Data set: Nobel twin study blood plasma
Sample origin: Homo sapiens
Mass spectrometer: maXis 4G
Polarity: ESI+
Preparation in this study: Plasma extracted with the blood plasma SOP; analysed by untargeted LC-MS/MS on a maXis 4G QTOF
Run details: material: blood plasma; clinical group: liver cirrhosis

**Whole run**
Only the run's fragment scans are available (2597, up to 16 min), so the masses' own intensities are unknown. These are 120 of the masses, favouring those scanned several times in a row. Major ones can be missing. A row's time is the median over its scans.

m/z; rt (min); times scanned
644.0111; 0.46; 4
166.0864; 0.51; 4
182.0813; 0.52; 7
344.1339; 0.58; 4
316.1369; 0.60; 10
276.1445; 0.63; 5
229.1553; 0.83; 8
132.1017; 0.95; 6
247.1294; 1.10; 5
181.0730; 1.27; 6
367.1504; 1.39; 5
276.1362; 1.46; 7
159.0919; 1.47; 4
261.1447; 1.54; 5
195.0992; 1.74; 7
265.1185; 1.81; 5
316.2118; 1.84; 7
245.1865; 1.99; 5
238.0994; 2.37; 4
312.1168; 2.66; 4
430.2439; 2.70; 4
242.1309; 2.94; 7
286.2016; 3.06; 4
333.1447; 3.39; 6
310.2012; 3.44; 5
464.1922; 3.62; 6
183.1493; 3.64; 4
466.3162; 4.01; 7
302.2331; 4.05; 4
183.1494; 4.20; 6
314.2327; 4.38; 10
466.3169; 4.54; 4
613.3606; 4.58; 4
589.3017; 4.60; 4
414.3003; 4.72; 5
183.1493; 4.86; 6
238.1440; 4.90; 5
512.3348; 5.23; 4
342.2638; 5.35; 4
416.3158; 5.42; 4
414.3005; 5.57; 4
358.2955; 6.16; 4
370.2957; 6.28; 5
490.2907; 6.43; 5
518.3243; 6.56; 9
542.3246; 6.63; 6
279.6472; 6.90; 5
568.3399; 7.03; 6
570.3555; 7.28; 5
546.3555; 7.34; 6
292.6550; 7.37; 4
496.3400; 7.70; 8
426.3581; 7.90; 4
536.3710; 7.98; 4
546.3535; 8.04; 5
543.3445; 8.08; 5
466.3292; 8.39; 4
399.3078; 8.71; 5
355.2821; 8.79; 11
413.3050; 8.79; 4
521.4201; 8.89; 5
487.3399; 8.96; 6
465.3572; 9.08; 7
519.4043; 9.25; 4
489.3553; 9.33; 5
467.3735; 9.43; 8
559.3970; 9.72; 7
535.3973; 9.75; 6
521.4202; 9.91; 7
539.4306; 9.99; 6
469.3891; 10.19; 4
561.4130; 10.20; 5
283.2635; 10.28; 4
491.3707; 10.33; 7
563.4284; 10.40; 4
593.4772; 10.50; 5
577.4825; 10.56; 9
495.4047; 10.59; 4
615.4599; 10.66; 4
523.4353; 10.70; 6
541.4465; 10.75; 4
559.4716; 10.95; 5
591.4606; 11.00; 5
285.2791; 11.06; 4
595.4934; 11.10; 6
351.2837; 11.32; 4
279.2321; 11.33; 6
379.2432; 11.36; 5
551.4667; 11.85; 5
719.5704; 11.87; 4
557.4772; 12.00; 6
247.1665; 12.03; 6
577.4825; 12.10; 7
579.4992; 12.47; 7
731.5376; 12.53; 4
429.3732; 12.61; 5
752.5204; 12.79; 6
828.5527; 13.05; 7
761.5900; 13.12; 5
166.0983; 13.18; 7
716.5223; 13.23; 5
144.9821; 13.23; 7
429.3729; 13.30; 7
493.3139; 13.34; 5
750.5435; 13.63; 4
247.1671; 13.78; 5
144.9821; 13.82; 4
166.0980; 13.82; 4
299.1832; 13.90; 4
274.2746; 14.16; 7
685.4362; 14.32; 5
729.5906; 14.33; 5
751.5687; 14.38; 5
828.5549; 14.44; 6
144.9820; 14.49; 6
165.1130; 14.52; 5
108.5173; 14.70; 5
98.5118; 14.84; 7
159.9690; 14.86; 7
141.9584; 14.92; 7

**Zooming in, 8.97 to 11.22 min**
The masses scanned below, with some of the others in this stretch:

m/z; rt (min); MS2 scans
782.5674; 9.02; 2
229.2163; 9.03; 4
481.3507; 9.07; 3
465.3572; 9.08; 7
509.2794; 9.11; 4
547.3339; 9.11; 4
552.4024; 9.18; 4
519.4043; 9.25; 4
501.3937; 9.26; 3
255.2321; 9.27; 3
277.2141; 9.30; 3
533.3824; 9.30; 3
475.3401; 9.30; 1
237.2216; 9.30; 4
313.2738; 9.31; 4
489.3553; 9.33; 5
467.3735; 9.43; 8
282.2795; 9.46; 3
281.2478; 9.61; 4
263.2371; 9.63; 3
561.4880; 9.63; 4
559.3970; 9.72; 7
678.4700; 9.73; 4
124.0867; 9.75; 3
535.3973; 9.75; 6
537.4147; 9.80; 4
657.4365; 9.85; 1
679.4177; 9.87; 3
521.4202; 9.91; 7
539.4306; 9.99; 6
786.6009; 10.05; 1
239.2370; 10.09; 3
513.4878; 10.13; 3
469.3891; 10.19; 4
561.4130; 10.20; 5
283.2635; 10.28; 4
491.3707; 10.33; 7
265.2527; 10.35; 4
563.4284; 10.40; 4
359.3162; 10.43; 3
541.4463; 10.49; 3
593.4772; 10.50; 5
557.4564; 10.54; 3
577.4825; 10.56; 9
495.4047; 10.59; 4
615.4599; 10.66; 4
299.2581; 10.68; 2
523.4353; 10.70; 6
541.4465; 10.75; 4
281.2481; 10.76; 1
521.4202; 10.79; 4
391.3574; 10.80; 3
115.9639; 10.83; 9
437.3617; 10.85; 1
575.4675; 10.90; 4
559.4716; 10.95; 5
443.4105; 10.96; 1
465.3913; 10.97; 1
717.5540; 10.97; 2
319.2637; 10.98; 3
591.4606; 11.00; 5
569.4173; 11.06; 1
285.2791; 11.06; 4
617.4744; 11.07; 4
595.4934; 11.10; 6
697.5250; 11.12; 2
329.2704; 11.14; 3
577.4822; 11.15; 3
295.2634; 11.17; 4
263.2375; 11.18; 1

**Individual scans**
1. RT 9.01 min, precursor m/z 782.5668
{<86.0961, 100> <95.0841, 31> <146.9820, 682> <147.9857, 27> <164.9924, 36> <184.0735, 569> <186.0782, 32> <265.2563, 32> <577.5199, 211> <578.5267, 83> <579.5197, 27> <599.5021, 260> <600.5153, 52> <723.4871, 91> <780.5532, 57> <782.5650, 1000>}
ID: Lipid PC 34:1 (C42H82NO8P, [M+Na]+); chains and positions are not fixed.
Peaks:
  m/z 782.5650 precursor
  m/z 599.5021 C39H67O4+
  m/z 164.9924 C2H7NaO5P+
  m/z 146.9820 C2H5NaO4P+
  m/z 86.0961 C5H12N+

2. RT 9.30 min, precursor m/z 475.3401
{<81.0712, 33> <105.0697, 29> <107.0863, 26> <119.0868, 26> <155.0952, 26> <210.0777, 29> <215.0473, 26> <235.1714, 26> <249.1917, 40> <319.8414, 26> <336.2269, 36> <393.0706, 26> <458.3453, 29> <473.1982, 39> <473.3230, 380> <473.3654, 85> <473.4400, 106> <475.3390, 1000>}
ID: Small ions: 105.0697 C8H9+.

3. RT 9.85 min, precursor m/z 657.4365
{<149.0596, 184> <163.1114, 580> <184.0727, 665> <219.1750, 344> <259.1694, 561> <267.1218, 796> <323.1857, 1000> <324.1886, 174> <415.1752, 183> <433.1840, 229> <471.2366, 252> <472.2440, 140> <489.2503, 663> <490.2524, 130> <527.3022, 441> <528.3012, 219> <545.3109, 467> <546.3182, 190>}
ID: C39H61O8+ fits the precursor's mass; [M+H]+ of C39H60O8. Structure not assigned.
Peaks:
  m/z 546.3182 C31H46O8+•
  m/z 545.3109 C31H45O8+
  m/z 472.2440 C27H36O7+•
  m/z 471.2366 C27H35O7+
  m/z 433.1840 C23H29O8+
  m/z 415.1752 C23H27O7+
  m/z 323.1857 C18H27O5+
  m/z 267.1218 C14H19O5+
  m/z 259.1694 C17H23O2+
  m/z 163.1114 C11H15O+
  m/z 149.0596 C9H9O2+

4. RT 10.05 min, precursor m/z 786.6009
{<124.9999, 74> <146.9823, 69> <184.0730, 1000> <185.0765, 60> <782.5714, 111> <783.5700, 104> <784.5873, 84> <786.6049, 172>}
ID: Ion formula C44H85NO8P+; adduct and structure open. Class: Glycerophospholipids. A better scan would help confirm this.
Peaks:
  m/z 786.6049 precursor
  m/z 184.0730 C5H15NO4P+
  m/z 124.9999 C2H6O4P+

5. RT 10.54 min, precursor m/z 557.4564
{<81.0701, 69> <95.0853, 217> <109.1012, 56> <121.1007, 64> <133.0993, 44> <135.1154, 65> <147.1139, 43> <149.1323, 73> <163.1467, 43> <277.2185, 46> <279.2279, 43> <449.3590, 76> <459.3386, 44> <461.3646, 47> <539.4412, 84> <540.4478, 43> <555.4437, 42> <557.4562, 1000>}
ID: Ion formula probably C36H61O4+.

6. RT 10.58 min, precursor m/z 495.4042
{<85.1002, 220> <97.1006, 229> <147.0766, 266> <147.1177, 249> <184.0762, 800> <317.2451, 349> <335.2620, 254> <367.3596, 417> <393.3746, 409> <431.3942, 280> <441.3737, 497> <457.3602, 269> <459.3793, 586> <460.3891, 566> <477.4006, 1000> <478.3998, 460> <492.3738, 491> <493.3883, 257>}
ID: Small ions: 147.0766 C5H11N2O3+, 97.1006 C7H13+.

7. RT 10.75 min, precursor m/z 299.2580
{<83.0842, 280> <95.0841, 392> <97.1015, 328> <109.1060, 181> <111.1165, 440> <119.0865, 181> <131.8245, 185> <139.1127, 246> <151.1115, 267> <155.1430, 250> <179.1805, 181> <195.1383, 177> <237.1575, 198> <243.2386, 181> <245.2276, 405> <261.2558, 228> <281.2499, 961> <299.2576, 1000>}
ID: Ion formula C18H35O3+; adduct and structure open.

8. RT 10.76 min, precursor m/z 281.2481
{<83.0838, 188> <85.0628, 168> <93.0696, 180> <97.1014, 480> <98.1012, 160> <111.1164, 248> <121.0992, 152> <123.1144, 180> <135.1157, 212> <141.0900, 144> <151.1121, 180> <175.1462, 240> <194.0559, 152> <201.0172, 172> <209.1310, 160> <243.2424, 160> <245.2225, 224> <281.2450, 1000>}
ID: Small ions: 111.1164 C8H15+, 97.1014 C7H13+, 93.0696 C7H9+.

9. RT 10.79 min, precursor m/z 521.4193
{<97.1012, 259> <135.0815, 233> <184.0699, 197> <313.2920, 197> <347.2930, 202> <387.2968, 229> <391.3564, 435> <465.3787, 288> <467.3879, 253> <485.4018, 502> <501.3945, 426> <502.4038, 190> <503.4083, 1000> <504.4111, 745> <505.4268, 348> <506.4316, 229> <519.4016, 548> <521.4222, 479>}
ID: Ion formula C32H57O5+; adduct and structure open. A better scan would help confirm this.

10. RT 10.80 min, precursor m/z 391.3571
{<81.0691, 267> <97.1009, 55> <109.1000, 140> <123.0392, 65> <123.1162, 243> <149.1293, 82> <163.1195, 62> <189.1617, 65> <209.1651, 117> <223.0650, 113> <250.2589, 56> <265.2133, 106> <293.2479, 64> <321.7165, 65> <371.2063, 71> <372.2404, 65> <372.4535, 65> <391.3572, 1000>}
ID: Ion formula C26H47O2+; adduct and structure open.

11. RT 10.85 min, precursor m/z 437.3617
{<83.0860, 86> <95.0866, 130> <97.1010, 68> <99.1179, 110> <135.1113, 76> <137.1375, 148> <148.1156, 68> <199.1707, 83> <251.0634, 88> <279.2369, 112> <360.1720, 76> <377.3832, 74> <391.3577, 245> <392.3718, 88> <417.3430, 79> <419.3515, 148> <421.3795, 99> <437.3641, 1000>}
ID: Ion formula probably C27H49O4+.

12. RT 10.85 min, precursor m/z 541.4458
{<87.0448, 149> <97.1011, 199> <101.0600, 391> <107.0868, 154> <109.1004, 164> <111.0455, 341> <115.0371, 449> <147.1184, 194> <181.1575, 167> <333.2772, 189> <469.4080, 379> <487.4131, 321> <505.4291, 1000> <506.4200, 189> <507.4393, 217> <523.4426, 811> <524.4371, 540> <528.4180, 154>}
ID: Ion formula probably C32H61O6+.

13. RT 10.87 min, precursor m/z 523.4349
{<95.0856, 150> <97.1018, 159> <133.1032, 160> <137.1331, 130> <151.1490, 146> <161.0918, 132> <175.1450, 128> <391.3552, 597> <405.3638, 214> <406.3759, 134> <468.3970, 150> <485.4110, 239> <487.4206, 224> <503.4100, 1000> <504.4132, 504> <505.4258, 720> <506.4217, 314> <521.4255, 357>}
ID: Ion formula probably C32H59O5+. A better scan would help confirm this.

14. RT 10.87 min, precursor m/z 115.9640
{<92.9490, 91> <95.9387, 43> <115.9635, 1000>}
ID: Reads as inorganic or metal-containing ion. A better scan would help confirm this.

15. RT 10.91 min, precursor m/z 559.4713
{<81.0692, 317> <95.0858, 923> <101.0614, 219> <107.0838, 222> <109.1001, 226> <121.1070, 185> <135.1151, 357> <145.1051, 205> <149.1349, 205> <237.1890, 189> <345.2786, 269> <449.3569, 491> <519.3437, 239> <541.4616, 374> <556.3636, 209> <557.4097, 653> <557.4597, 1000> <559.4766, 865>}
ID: Small ions: 95.0858 C7H11+, 81.0692 C6H9+.

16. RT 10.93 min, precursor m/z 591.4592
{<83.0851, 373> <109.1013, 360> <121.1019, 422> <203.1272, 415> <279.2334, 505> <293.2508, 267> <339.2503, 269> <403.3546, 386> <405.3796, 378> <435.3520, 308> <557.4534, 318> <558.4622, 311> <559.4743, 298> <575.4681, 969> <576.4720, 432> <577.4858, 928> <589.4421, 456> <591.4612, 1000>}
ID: Small ions: 109.1013 C8H13+, 83.0851 C6H11+.

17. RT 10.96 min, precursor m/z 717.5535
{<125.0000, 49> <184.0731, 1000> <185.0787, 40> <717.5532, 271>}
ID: Ion formula probably C39H78N2O7P+.
Peaks:
  m/z 717.5532 precursor
  m/z 184.0731 C5H15NO4P+
  m/z 125.0000 C2H6O4P+

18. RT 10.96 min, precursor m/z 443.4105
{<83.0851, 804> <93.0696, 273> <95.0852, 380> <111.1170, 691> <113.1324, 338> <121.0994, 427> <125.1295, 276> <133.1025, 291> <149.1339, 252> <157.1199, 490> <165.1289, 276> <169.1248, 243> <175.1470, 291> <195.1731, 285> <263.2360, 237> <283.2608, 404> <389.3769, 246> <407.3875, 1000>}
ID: Ion formula probably C27H55O4+. A better scan would help confirm this.

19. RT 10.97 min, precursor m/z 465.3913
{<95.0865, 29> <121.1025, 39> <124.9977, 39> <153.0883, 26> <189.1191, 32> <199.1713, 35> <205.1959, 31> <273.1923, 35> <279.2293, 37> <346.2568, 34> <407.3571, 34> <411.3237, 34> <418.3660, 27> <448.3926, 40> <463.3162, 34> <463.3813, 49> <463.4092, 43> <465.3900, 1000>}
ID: Ion formula probably C27H54NaO4+. This ion alone may not settle the call.

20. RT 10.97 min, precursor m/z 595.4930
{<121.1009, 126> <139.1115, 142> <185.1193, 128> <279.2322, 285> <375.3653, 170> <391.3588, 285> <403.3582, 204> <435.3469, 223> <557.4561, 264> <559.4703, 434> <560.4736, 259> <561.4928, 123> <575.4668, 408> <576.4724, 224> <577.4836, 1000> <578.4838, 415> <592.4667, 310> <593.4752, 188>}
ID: Ion formula C36H67O6+; adduct and structure open.

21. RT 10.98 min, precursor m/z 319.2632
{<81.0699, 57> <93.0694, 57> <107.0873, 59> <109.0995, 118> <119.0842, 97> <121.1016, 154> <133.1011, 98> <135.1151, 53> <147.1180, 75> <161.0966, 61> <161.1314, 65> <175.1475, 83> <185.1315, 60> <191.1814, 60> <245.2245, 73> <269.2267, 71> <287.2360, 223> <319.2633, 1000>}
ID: Tentatively the lipid FA 20:4 methyl ester (C21H34O2, [M+H]+).
Peaks:
  m/z 319.2633 precursor
  m/z 287.2360 C20H31O+ (loss of CH4O)
  m/z 269.2267 C20H29+
  m/z 175.1475 C13H19+
  m/z 161.1314 C12H17+
  m/z 161.0966 C11H13O+
  m/z 133.1011 C10H13+
  m/z 121.1016 C9H13+
  m/z 93.0694 C7H9+
  m/z 81.0699 C6H9+

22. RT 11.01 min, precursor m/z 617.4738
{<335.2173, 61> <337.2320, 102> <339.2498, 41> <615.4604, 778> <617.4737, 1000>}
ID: Ion formula probably C36H66NaO6+. A better scan would help confirm this.

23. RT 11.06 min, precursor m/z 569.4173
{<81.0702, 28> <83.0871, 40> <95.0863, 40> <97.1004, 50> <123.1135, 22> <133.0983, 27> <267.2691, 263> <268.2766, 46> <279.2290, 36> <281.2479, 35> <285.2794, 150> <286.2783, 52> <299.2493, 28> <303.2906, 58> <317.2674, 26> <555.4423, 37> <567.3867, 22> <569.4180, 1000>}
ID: Ion formula probably C34H58NaO5+. This ion alone may not settle the call.

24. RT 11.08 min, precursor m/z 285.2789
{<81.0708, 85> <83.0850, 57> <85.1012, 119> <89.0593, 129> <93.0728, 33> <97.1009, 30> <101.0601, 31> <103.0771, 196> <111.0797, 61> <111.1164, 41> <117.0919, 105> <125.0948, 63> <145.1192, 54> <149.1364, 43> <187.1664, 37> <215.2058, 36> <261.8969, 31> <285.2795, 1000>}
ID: Ion formula C18H37O2+; adduct and structure open.

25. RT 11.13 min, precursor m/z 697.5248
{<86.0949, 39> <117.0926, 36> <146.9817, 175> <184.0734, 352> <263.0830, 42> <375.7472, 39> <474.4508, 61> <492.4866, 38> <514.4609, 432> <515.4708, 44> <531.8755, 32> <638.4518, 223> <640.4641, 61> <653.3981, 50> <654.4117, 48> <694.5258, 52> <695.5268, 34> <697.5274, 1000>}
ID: Likely formula C37H75N2O6P ([M+Na]+, ion C37H75N2NaO6P+).
Peaks:
  m/z 697.5274 precursor
  m/z 638.4518 C34H66NNaO6P+ (loss of C3H9N)
  m/z 514.4609 C34H60NO2+
  m/z 146.9817 C2H5NaO4P+

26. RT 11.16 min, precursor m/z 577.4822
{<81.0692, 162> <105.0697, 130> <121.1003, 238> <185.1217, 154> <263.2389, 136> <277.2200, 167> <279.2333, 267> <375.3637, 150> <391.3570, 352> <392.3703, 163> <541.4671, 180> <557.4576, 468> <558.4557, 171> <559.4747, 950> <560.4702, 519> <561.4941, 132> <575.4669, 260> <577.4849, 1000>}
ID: Ion formula probably C36H65O5+.

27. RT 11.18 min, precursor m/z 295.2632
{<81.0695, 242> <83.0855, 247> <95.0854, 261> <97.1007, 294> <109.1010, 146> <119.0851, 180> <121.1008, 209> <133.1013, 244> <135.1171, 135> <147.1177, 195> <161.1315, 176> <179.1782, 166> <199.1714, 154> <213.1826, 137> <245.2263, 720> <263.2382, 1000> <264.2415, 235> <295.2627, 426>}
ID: Ion formula C19H35O2+; adduct and structure open. Class: Fatty Acyls.
Peaks:
  m/z 295.2627 precursor
  m/z 245.2263 C18H29+
  m/z 179.1782 C13H23+
  m/z 161.1315 C12H17+
  m/z 135.1171 C10H15+
  m/z 133.1013 C10H13+
  m/z 121.1008 C9H13+
  m/z 119.0851 C9H11+
  m/z 109.1010 C8H13+
  m/z 97.1007 C7H13+
  m/z 95.0854 C7H11+
  m/z 83.0855 C6H11+
  m/z 81.0695 C6H9+

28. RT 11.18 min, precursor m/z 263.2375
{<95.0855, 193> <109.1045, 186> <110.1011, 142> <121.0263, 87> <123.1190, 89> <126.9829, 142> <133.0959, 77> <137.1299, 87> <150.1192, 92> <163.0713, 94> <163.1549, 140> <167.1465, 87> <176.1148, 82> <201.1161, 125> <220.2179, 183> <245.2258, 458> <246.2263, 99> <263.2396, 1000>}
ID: Losses from the precursor: H2O to 245.2258. Small ions: 95.0855 C7H11+.

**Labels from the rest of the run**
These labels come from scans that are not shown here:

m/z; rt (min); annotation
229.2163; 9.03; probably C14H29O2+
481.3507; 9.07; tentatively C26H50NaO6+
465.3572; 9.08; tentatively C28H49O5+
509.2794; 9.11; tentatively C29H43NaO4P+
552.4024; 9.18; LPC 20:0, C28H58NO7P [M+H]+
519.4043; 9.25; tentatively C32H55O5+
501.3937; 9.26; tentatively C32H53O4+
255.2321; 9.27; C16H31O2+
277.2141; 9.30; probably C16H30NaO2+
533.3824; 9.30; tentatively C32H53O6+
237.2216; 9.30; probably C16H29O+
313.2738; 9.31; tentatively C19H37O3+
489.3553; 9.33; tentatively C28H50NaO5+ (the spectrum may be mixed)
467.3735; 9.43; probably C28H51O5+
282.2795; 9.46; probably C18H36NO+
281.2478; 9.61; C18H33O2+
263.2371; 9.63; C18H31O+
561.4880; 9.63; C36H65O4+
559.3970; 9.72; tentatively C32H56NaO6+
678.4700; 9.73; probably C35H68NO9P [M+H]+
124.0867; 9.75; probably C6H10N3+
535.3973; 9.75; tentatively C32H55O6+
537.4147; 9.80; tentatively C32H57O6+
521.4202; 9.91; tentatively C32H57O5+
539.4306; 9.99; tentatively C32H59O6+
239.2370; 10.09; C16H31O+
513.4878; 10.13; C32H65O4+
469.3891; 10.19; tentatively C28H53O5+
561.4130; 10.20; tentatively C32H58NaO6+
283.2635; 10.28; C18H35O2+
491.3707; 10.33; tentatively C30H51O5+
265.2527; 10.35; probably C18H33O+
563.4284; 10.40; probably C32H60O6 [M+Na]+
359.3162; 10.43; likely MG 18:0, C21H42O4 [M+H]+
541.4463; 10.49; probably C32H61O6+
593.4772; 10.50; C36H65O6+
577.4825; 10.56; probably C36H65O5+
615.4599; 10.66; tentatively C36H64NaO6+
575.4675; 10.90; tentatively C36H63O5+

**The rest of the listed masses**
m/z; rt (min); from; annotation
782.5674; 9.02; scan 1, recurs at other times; PC 34:1, C42H82NO8P [M+Na]+ (perhaps background, or a peak's tail)
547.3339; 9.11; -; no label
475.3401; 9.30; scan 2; no label
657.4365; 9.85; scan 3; probably C39H60O8 [M+H]+
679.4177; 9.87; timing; probably [M+Na]+ of the molecule that gives 657.4365 (C39H60O8)
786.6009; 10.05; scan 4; probably C44H85NO8P+
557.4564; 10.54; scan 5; tentatively C36H61O4+
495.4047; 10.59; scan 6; no label
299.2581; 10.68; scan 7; probably C18H35O3+
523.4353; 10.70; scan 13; tentatively C32H59O5+
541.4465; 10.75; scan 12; tentatively C32H61O6+
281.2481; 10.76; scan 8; no label
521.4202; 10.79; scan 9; probably C32H57O5+
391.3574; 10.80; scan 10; probably C26H47O2+
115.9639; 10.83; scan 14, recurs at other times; probably an inorganic or metal-containing ion (perhaps background, or a peak's tail)
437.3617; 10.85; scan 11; tentatively C27H49O4+
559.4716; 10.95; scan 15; no label
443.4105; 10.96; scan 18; tentatively C27H55O4+
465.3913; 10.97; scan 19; tentatively C27H54NaO4+
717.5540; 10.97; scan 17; tentatively C39H78N2O7P+
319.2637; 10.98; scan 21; tentatively FA 20:4 methyl ester, C21H34O2 [M+H]+
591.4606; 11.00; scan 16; no label
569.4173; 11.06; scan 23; tentatively C34H58NaO5+
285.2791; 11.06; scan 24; probably C18H37O2+
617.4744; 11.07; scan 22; tentatively C36H66NaO6+
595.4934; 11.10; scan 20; probably C36H67O6+
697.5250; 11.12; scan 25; probably C37H75N2O6P [M+Na]+
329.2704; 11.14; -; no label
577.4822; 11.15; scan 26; tentatively C36H65O5+
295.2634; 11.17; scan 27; C19H35O2+
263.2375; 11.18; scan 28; no label

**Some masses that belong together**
- At 9.85 min, 2 masses probably come from one molecule, C39H60O8: 657.4365 [M+H]+ and 679.4177 [M+Na]+.